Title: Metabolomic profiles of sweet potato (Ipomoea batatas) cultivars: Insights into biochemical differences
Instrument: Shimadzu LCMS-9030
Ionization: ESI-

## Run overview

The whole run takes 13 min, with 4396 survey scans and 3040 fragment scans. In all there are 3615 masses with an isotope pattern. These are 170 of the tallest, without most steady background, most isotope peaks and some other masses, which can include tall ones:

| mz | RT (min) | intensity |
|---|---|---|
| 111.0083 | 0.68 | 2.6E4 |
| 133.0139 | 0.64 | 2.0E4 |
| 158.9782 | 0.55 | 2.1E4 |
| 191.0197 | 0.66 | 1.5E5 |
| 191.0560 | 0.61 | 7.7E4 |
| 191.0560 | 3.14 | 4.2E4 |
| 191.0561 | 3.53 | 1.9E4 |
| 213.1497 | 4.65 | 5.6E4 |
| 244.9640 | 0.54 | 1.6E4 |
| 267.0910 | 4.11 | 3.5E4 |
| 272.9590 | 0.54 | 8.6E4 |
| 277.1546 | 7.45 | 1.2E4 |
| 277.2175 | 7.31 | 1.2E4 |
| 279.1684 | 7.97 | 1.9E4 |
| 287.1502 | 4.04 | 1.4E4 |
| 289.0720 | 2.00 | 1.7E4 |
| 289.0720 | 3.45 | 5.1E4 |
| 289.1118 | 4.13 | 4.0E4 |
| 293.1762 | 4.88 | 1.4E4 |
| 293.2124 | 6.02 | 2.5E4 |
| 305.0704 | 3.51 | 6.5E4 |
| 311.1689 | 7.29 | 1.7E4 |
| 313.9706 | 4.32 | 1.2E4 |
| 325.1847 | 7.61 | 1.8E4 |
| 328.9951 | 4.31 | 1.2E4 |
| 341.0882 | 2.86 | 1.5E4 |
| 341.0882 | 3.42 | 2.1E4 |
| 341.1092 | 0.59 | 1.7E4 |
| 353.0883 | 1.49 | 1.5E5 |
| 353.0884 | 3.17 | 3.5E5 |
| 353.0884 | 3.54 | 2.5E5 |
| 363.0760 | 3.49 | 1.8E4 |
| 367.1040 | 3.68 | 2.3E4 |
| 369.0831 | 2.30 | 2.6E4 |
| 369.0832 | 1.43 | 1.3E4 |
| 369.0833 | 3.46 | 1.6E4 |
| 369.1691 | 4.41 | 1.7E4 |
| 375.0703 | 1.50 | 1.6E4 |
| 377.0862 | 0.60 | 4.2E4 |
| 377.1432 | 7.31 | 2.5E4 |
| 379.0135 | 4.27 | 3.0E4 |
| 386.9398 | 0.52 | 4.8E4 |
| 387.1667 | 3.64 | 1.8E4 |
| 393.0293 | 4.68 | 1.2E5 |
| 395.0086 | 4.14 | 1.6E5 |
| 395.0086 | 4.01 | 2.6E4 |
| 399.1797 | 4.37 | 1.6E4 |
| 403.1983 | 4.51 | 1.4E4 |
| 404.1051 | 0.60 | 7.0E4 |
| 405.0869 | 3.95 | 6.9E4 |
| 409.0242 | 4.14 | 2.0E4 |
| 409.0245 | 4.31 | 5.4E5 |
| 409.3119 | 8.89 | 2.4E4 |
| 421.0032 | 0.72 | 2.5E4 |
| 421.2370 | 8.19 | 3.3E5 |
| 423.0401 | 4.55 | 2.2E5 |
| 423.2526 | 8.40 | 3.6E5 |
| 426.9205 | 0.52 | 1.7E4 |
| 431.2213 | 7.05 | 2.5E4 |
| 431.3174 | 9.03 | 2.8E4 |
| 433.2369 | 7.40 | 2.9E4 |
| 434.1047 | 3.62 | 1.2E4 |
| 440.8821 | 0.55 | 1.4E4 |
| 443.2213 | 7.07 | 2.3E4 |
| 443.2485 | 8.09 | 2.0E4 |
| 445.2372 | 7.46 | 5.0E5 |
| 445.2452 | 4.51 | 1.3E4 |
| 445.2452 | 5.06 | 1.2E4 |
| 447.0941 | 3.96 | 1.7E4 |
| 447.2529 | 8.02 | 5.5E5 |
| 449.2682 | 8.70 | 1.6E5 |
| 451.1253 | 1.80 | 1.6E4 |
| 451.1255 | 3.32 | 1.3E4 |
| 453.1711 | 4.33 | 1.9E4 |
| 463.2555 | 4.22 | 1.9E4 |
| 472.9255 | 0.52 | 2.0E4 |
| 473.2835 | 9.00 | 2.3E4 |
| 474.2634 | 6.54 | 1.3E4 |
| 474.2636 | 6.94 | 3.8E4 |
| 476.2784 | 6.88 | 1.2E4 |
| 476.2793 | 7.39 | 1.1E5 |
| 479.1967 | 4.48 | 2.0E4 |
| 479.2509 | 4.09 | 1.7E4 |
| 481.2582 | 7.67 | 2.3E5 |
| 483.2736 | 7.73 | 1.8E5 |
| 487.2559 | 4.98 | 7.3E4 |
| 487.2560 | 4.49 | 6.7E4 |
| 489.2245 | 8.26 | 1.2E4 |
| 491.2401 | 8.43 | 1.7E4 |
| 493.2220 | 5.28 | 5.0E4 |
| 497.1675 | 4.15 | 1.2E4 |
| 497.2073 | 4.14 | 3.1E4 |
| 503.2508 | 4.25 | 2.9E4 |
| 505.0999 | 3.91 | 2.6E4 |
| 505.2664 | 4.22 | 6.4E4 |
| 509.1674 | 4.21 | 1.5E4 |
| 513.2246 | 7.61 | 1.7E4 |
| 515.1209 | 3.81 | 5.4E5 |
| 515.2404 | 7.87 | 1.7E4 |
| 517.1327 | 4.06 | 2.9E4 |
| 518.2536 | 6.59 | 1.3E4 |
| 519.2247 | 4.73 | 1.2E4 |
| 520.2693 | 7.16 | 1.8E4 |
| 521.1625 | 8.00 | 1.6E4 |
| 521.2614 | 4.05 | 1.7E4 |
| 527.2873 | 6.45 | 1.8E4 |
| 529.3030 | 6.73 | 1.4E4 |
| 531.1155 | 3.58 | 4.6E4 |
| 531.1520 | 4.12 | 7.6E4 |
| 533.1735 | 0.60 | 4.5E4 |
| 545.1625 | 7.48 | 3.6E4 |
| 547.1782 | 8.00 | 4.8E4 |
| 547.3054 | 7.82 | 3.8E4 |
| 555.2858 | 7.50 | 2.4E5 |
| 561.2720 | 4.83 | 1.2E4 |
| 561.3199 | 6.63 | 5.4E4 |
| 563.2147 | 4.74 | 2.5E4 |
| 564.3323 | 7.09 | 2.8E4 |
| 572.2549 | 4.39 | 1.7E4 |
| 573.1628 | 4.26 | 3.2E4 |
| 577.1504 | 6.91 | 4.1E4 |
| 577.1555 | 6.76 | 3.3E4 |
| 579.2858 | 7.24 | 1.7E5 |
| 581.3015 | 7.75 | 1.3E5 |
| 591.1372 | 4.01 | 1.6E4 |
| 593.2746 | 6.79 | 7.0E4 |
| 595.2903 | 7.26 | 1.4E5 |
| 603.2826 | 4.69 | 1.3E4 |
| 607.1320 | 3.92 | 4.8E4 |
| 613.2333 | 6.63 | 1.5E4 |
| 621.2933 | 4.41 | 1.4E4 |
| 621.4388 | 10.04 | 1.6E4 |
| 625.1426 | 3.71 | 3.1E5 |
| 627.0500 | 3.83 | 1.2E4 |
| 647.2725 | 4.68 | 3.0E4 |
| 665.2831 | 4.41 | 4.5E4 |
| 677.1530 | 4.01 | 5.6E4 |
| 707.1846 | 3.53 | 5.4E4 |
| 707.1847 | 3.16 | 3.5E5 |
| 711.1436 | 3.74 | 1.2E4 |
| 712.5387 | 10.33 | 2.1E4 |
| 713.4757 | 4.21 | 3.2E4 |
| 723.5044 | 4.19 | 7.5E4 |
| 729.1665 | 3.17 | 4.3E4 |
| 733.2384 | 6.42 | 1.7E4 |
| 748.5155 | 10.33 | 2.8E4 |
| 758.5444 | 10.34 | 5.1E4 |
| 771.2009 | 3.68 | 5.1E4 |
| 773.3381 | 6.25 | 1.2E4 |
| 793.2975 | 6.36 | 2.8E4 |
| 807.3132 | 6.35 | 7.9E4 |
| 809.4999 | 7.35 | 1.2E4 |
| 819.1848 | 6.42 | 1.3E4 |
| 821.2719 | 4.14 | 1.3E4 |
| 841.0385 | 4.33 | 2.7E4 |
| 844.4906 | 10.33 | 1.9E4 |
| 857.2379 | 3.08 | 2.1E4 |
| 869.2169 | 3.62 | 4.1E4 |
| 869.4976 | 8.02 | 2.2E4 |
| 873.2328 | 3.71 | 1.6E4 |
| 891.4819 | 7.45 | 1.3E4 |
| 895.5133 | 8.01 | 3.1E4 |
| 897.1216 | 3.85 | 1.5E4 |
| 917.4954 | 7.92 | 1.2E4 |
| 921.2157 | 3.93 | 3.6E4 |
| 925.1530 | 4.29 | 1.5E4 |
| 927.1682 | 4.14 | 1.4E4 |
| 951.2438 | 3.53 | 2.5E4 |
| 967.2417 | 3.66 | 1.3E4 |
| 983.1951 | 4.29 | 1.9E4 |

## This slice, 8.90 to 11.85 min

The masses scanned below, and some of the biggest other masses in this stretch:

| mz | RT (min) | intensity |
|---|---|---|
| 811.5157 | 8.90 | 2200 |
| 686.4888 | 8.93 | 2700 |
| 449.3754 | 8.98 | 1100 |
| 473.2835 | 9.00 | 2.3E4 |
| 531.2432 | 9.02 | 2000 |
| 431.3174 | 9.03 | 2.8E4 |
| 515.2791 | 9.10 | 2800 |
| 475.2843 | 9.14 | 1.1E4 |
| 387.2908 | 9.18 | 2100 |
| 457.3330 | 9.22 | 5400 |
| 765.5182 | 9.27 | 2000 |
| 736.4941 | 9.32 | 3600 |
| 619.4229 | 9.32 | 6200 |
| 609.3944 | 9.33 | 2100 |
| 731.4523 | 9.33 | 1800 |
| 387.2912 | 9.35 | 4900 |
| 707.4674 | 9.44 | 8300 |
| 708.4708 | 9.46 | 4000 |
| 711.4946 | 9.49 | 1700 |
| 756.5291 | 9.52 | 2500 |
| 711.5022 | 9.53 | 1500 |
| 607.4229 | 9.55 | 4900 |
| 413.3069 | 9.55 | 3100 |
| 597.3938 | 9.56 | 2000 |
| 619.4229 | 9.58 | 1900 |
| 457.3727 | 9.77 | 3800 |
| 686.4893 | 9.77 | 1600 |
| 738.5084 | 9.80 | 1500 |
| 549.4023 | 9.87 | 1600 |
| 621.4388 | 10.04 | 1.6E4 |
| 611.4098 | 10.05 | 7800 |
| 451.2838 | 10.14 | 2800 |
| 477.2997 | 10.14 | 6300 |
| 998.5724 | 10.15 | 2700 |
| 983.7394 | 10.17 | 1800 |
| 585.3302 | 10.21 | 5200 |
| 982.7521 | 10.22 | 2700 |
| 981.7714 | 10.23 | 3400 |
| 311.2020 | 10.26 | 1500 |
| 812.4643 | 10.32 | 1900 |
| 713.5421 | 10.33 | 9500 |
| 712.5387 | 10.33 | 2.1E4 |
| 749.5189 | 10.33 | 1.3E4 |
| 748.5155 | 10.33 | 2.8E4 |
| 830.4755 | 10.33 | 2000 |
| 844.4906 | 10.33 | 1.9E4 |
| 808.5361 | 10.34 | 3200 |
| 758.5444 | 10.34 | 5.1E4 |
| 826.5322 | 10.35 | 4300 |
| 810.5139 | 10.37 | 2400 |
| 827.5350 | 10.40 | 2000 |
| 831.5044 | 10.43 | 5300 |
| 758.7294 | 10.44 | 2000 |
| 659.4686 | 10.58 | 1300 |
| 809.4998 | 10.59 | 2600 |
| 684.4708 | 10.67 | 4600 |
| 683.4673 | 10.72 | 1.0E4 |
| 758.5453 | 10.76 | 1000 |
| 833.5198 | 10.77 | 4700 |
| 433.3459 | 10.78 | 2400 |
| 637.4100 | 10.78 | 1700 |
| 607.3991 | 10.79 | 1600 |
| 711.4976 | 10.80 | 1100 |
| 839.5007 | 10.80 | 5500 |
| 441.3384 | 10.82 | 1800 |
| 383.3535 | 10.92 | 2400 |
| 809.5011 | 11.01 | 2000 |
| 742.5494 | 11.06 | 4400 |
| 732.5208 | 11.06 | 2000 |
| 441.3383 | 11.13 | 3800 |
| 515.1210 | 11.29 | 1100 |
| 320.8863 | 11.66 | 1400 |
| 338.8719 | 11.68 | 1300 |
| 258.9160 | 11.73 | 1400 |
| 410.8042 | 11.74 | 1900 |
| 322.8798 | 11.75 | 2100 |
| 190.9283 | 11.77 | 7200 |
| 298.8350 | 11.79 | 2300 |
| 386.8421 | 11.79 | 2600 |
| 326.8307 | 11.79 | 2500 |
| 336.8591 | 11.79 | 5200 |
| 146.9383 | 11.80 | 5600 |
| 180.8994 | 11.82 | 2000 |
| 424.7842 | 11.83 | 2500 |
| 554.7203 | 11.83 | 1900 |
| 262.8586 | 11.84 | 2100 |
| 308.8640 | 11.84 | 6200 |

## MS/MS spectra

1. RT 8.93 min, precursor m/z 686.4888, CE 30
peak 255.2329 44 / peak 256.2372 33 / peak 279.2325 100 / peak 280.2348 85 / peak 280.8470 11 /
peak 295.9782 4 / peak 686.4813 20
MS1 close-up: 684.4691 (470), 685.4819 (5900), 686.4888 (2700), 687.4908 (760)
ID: Likely CCCCCC=CCC=CCCCCCCCC(=O)OC(COC(=O)CCCCCCCCCCCCCCC)COP(=O)(O)OC or a close isomer (C38H71O8P, [M-H]-). (p = 0.90) Likely class: Glycerophospholipids. The selected precursor is its M+1 isotope peak.

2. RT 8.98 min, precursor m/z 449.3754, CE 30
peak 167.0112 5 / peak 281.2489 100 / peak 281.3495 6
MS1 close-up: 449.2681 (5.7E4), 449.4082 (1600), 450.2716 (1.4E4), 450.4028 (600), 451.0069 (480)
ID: Ranked ion formulas (unconfirmed): C27H49N2O3-, score 0.40. The spectrum may be mixed.

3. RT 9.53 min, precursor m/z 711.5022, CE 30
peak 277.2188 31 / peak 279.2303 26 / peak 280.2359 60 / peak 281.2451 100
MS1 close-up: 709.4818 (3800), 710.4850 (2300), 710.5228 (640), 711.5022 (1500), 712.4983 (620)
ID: Composition C40H72O8P-; not identified further. This scan alone may not settle the call. Some main peaks are unassigned, so the spectrum may be mixed.

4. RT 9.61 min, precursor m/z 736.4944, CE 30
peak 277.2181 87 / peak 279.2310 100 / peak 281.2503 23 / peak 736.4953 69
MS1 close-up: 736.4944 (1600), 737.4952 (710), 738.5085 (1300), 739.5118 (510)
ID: Composition C41H71NO8P-; not identified further. This scan alone may not settle the call.

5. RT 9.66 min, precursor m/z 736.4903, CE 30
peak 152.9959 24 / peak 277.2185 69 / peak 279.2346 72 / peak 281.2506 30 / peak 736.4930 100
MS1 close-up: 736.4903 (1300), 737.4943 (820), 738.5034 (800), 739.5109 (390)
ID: Composition C41H71NO8P-; not identified further. This scan alone may not settle the call.

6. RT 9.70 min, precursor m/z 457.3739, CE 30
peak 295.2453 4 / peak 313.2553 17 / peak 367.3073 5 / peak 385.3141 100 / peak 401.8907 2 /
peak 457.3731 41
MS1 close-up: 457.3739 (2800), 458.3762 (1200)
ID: Ranked ion formulas (unconfirmed): C27H53O3S-, score 0.67. The first would be C27H54O3S as [M-H]-.

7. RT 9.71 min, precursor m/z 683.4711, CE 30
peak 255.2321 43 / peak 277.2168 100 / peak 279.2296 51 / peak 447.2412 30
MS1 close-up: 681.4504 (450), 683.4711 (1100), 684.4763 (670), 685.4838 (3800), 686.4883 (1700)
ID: Likely formula C38H69O8P ([M-H]-, ion C38H68O8P-). (p = 0.96). Likely class: Glycerophospholipids.
Possible structures for C38H69O8P [M-H]- (probability):
CCC=CCC=CCC=CCCCCCCCC(=O)OC(COC(=O)CCCCCCCCCCCCCCC)COP(=O)(O)OC, p=28%
CCC=CCC=CCC=CCCCCCCCC(=O)OCC(COP(=O)(O)OC)OC(=O)CCCCCCCCCCCCCCC (in silico), p=4%
not listed, p=68%

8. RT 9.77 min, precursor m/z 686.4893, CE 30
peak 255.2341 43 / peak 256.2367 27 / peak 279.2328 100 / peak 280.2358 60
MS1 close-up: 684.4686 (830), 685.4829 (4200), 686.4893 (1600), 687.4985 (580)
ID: Composition C38H70O8P-; not identified further. The selected precursor is its M+1 isotope peak.

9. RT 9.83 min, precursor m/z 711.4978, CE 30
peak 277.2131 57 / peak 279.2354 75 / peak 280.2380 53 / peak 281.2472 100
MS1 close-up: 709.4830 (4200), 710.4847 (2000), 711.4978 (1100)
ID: Composition C40H72O8P-; not identified further. This scan alone may not settle the call.

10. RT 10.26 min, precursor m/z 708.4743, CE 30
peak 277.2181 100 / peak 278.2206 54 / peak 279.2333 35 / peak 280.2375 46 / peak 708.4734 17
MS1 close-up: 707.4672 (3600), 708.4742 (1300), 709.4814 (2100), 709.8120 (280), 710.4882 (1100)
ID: [M-H]- of C40H69O8P; a weak lead is CCC=CCC=CCC=CCC=CCCCCC(=O)OC(COC(=O)CCCCCCCC=CCCCCCCCC)COP(=O)(O)OC or something close to it. The selected precursor is its M+1 isotope peak. (p = 0.51)

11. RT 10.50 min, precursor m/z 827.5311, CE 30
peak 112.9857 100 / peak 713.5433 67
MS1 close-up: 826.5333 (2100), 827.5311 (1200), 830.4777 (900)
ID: Tentative composition C46H74F3O9-. Another ion of the same compound would help confirm this. (p = 0.72)

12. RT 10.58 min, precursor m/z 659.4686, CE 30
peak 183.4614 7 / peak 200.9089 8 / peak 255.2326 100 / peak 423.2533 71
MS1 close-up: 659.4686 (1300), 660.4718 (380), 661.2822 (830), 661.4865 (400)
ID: [M-H]- of C36H69O8P; a weak lead is CCCCCCC=CCCCCCCCC(=O)OC(COC(=O)CCCCCCCCCCCCCCC)COP(=O)(O)OC or something close to it. (p = 0.50) Likely class: Glycerophospholipids. This scan alone may not settle the call.

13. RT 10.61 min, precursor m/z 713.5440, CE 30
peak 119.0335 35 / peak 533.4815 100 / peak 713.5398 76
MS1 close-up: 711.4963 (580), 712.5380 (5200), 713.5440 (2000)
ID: A weak lead: HexCer 34:2;O3, C40H75NO9, [M-H]-. The selected precursor is its M+1 isotope peak. (p = 0.66)

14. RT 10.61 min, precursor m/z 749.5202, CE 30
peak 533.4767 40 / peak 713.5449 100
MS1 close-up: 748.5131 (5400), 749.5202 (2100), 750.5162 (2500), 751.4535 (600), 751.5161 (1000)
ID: Probably HexCer 34:2;O3, C40H75NO9, as [M+Cl]-. The selected precursor is its M+1 isotope peak. (p = 0.75)

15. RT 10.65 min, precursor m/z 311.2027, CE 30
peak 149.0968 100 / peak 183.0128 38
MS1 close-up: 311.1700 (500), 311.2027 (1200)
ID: Likely formula C21H28O2 ([M-H]-, ion C21H27O2-). (p = 0.78). Likely class: Benzene and substituted derivatives.
Possible structures for C21H28O2 [M-H]- (probability):
2-[(3,5-diethyl-2-hydroxyphenyl)methyl]-4,6-diethylphenol, CCc1cc(CC)c(O)c(Cc2cc(CC)cc(CC)c2O)c1, p=10%
Cc1cc(Cc2cc(C)c(C(C)C)cc2O)c(O)cc1C(C)C, p=7%
2-tert-butyl-6-[(3-tert-butyl-2-hydroxyphenyl)methyl]phenol, CC(C)(C)c1cccc(Cc2cccc(C(C)(C)C)c2O)c1O, p=6%
4-tert-butyl-2-[(5-tert-butyl-2-hydroxyphenyl)methyl]phenol, CC(C)(C)c1ccc(O)c(Cc2cc(C(C)(C)C)ccc2O)c1, p=6%
not listed, p=71%

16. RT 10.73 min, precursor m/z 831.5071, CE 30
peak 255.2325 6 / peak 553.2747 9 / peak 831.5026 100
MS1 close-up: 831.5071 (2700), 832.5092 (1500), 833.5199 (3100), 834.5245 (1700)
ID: Composition C43H76O13P-; not identified further. This scan alone may not settle the call.

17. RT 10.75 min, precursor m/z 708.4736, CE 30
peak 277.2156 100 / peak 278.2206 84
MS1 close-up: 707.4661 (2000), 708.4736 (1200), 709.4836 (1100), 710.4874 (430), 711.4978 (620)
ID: Tentative composition C40H68O8P-. The selected precursor is its M+1 isotope peak.

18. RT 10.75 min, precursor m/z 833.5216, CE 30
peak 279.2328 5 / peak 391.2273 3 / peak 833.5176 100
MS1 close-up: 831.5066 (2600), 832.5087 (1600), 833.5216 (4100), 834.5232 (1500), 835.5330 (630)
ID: Probably PI 34:2, C43H79O13P, as [M-H]-. (p = 0.86)

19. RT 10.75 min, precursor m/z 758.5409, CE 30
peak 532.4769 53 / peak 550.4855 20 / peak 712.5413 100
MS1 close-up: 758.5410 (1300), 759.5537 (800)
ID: Composition C41H76NO11-; not identified further. This scan alone may not settle the call.

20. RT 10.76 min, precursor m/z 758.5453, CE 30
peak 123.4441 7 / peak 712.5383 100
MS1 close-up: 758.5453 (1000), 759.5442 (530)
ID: Losses from the precursor: CH2O2 to 712.5383. Composition C41H76NO11-; not identified further. (p = 0.97) Likely class: Sphingolipids. This scan alone may not settle the call.

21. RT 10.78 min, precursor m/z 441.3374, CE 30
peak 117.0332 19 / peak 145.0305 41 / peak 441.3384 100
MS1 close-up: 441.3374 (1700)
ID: Tentative composition C29H45O3-. This scan alone may not settle the call.

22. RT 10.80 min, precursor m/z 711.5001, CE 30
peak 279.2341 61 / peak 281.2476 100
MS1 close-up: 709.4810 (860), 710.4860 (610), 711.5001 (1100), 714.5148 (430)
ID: Likely formula C40H73O8P ([M-H]-, ion C40H72O8P-). (p = 0.99). Likely class: Glycerophospholipids.
Possible structures for C40H73O8P [M-H]- (probability):
CCCCCC=CCC=CCCCCCCCC(=O)OCC(COP(=O)(O)OC)OC(=O)CCCCCCCC=CCCCCCCCC (in silico), p=10%
CCCCCC=CCC=CCCCCCCCCCC(=O)OC(COC(=O)CCCCCCCC=CCCCCCC)COP(=O)(O)OC, p=4%
CCCCCC=CCC=CCCCCCCCC(=O)OC(COC(=O)CCCCCCCC=CCCCCCCC)COP(=O)(O)OCC, p=3%
not listed, p=83%

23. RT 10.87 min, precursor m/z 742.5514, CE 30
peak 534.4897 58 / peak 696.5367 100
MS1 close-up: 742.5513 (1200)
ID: Tentative composition C41H76NO10-. This scan alone may not settle the call.

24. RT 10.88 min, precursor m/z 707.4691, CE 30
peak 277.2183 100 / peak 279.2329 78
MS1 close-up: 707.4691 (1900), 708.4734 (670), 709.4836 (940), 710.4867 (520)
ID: Likely formula C40H69O8P ([M-H]-, ion C40H68O8P-). (p = 0.99). Likely class: Glycerophospholipids.
Possible structures for C40H69O8P [M-H]- (probability):
CCCCCC=CCC=CCC=CCCCCC(=O)OCC(COP(=O)(O)OC)OC(=O)CCCCCCCC=CCC=CCCCCC (in silico), p=16%
not listed, p=84%

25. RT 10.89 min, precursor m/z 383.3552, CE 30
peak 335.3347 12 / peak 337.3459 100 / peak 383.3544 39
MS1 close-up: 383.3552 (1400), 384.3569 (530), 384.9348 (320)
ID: Likely formula C24H48O3 ([M-H]-, ion C24H47O3-). (p = 0.73).
Possible structures for C24H48O3 [M-H]- (probability):
hydroxytetracosanoate, CCCCCCCCCCCCCCCCCCCCCCC(O)C(=O)O, p=14%
not listed, p=86%

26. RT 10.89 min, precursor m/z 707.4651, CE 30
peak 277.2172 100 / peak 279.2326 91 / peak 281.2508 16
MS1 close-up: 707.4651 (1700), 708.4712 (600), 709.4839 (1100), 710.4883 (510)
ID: Likely CCC=CCC=CCC=CCCCCCCCC(=O)OC(COC(=O)CCCCCCCC=CCC=CCCCCC)COP(=O)(O)OC or a close isomer (C40H69O8P, [M-H]-). (p = 0.81).
Possible structures for C40H69O8P [M-H]- (probability):
CCC=CCC=CCC=CCCCCCCCC(=O)OC(COC(=O)CCCCCCCC=CCC=CCCCCC)COP(=O)(O)OC, p=12%
not listed, p=88%

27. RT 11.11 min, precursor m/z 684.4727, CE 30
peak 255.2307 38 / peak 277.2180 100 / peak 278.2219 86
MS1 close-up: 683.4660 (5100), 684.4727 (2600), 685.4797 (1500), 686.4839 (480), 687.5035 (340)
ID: Composition C38H68O8P-; not identified further. The selected precursor is its M+1 isotope peak.

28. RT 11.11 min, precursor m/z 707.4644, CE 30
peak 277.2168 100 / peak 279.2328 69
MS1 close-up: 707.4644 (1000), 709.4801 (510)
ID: Likely formula C40H69O8P ([M-H]-, ion C40H68O8P-). (p = 0.98).
Possible structures for C40H69O8P [M-H]- (probability):
CCCCCC=CCC=CCC=CCCCCC(=O)OCC(COP(=O)(O)OC)OC(=O)CCCCCCCC=CCC=CCCCCC (in silico), p=16%
not listed, p=84%

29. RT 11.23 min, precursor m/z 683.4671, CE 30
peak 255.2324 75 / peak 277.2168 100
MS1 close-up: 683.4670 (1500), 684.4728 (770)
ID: Likely formula C38H69O8P ([M-H]-, ion C38H68O8P-). (p = 0.98). Likely class: Glycerophospholipids.
Possible structures for C38H69O8P [M-H]- (probability):
CCCCCC=CCC=CCC=CCCCCC(=O)OC(COC(=O)CCCCCCCCCCCCCCC)COP(=O)(O)OC (in silico), p=10%
CCC=CCC=CCC=CCCCCCCCC(=O)OCC(COP(=O)(O)OC)OC(=O)CCCCCCCCCCCCCCC (in silico), p=7%
not listed, p=83%

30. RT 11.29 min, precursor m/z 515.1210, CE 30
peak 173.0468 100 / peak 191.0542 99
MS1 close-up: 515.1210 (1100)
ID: Composition C25H23O12-; not identified further. This scan alone may not settle the call.

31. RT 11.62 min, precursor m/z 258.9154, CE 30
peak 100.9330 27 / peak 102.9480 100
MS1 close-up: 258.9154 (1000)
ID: Reads as inorganic or metal-containing ion. This scan alone may not settle the call. (p = 0.78)

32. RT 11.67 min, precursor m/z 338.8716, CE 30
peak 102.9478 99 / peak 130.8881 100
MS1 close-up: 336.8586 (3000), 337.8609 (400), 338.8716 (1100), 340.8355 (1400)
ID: Reads as inorganic or metal-containing ion. This scan alone may not settle the call. (p = 0.78)

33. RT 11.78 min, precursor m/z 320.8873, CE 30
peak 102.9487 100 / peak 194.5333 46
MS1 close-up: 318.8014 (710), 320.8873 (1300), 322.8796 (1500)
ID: Reads as inorganic or metal-containing ion. This scan alone may not settle the call. (p = 0.78)

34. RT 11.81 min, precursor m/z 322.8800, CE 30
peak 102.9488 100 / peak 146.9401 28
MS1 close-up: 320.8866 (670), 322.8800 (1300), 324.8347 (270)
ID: Reads as inorganic or metal-containing ion. This scan alone may not settle the call. (p = 0.78)

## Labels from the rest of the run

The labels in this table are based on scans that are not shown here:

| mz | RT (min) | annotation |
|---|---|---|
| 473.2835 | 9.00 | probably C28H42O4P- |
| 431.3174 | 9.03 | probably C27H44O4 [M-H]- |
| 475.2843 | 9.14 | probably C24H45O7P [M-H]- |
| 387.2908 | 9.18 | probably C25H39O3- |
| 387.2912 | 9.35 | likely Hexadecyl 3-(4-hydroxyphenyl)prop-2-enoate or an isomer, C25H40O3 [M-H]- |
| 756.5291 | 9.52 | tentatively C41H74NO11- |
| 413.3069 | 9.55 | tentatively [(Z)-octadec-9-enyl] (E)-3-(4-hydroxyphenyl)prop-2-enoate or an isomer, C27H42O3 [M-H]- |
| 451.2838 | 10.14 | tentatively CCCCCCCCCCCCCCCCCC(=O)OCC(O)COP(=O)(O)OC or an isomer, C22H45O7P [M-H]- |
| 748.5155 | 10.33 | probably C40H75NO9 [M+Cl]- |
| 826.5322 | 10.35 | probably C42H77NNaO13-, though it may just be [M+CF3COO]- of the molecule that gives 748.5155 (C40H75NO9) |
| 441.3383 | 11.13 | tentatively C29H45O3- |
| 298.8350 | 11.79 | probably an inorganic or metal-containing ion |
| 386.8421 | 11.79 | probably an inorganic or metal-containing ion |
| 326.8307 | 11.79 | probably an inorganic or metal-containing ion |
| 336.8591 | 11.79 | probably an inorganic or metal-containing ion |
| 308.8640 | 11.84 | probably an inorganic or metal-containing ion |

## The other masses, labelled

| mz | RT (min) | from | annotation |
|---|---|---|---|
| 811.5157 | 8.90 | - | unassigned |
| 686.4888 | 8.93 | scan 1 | perhaps an isotope peak of C38H70O8P- |
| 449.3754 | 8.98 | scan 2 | unassigned |
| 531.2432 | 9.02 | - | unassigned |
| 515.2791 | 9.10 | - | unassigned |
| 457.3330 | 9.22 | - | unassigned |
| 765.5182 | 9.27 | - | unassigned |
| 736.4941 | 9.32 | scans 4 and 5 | probably C41H71NO8P- |
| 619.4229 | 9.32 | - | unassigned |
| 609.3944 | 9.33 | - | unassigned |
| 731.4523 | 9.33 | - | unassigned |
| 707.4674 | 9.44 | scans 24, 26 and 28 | likely CCC=CCC=CCC=CCCCCCCCC(=O)OC(COC(=O)CCCCCCCC=CCC=CCCCCC)COP(=O)(O)OC or an isomer, C40H69O8P [M-H]- |
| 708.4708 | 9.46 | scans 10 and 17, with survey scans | probably an isotope peak of 707.4674 |
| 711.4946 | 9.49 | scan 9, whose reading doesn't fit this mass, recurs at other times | unassigned (perhaps background, or a peak's tail) |
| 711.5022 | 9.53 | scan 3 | probably C40H72O8P- (the spectrum may be mixed) |
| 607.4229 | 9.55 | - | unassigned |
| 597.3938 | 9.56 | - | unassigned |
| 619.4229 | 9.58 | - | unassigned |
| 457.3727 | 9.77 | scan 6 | unassigned |
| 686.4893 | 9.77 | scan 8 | perhaps an isotope peak of C38H70O8P- |
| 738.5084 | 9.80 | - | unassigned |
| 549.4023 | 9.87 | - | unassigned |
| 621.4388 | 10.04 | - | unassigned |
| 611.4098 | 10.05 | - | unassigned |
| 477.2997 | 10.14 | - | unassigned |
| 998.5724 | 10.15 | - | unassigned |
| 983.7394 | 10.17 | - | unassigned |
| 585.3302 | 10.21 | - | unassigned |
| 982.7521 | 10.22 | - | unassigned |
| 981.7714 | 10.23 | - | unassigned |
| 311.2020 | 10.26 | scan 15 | probably C21H28O2 [M-H]- |
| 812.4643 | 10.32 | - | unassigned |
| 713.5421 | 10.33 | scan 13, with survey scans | probably an isotope peak of 712.5387 |
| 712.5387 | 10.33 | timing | probably [M-H]- of the molecule that gives 748.5155 (C40H75NO9) |
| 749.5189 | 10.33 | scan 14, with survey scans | probably an isotope peak of 748.5155 |
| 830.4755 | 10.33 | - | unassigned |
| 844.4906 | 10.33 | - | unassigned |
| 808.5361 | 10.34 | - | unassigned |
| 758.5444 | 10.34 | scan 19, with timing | probably [M+HCOO]- of the molecule that gives 748.5155 (C40H75NO9) |
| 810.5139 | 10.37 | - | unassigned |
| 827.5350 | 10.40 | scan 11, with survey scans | probably an isotope peak of 826.5322, and not the ion that its scan alone suggests |
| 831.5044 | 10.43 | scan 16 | probably C43H76O13P- |
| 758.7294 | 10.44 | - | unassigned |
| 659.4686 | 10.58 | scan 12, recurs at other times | tentatively CCCCCCC=CCCCCCCCC(=O)OC(COC(=O)CCCCCCCCCCCCCCC)COP(=O)(O)OC or an isomer, C36H69O8P [M-H]- (perhaps background, or a peak's tail) |
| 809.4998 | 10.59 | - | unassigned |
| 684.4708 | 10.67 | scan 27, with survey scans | probably an isotope peak of 683.4673 |
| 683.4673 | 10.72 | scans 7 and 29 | probably C38H69O8P [M-H]- |
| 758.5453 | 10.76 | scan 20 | probably C41H76NO11- |
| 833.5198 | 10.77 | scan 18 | likely PI 34:2, C43H79O13P [M-H]- |
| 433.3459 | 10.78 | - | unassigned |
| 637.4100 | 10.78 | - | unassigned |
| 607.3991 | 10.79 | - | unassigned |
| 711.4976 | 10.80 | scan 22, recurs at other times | probably C40H73O8P [M-H]- (perhaps background, or a peak's tail) |
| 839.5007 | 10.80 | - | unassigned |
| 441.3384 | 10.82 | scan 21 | tentatively C29H45O3- |
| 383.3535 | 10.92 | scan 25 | probably C24H48O3 [M-H]- |
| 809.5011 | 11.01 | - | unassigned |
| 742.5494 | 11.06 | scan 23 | tentatively C41H76NO10- |
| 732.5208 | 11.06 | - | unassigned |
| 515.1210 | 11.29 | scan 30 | probably C25H23O12- |
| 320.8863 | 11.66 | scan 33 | probably an inorganic or metal-containing ion |
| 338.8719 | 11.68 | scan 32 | probably an inorganic or metal-containing ion |
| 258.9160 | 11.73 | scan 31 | probably an inorganic or metal-containing ion |
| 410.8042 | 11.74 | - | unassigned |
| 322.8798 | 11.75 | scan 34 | probably an inorganic or metal-containing ion |
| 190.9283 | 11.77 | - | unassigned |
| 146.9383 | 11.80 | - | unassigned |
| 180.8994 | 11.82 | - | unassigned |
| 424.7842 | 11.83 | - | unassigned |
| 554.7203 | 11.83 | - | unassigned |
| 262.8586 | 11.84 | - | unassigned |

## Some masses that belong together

- At 10.33 min, 3 masses probably come from one molecule, C40H75NO9: 748.5155 [M+Cl]-, 712.5387 [M-H]- and 758.5444 [M+HCOO]-.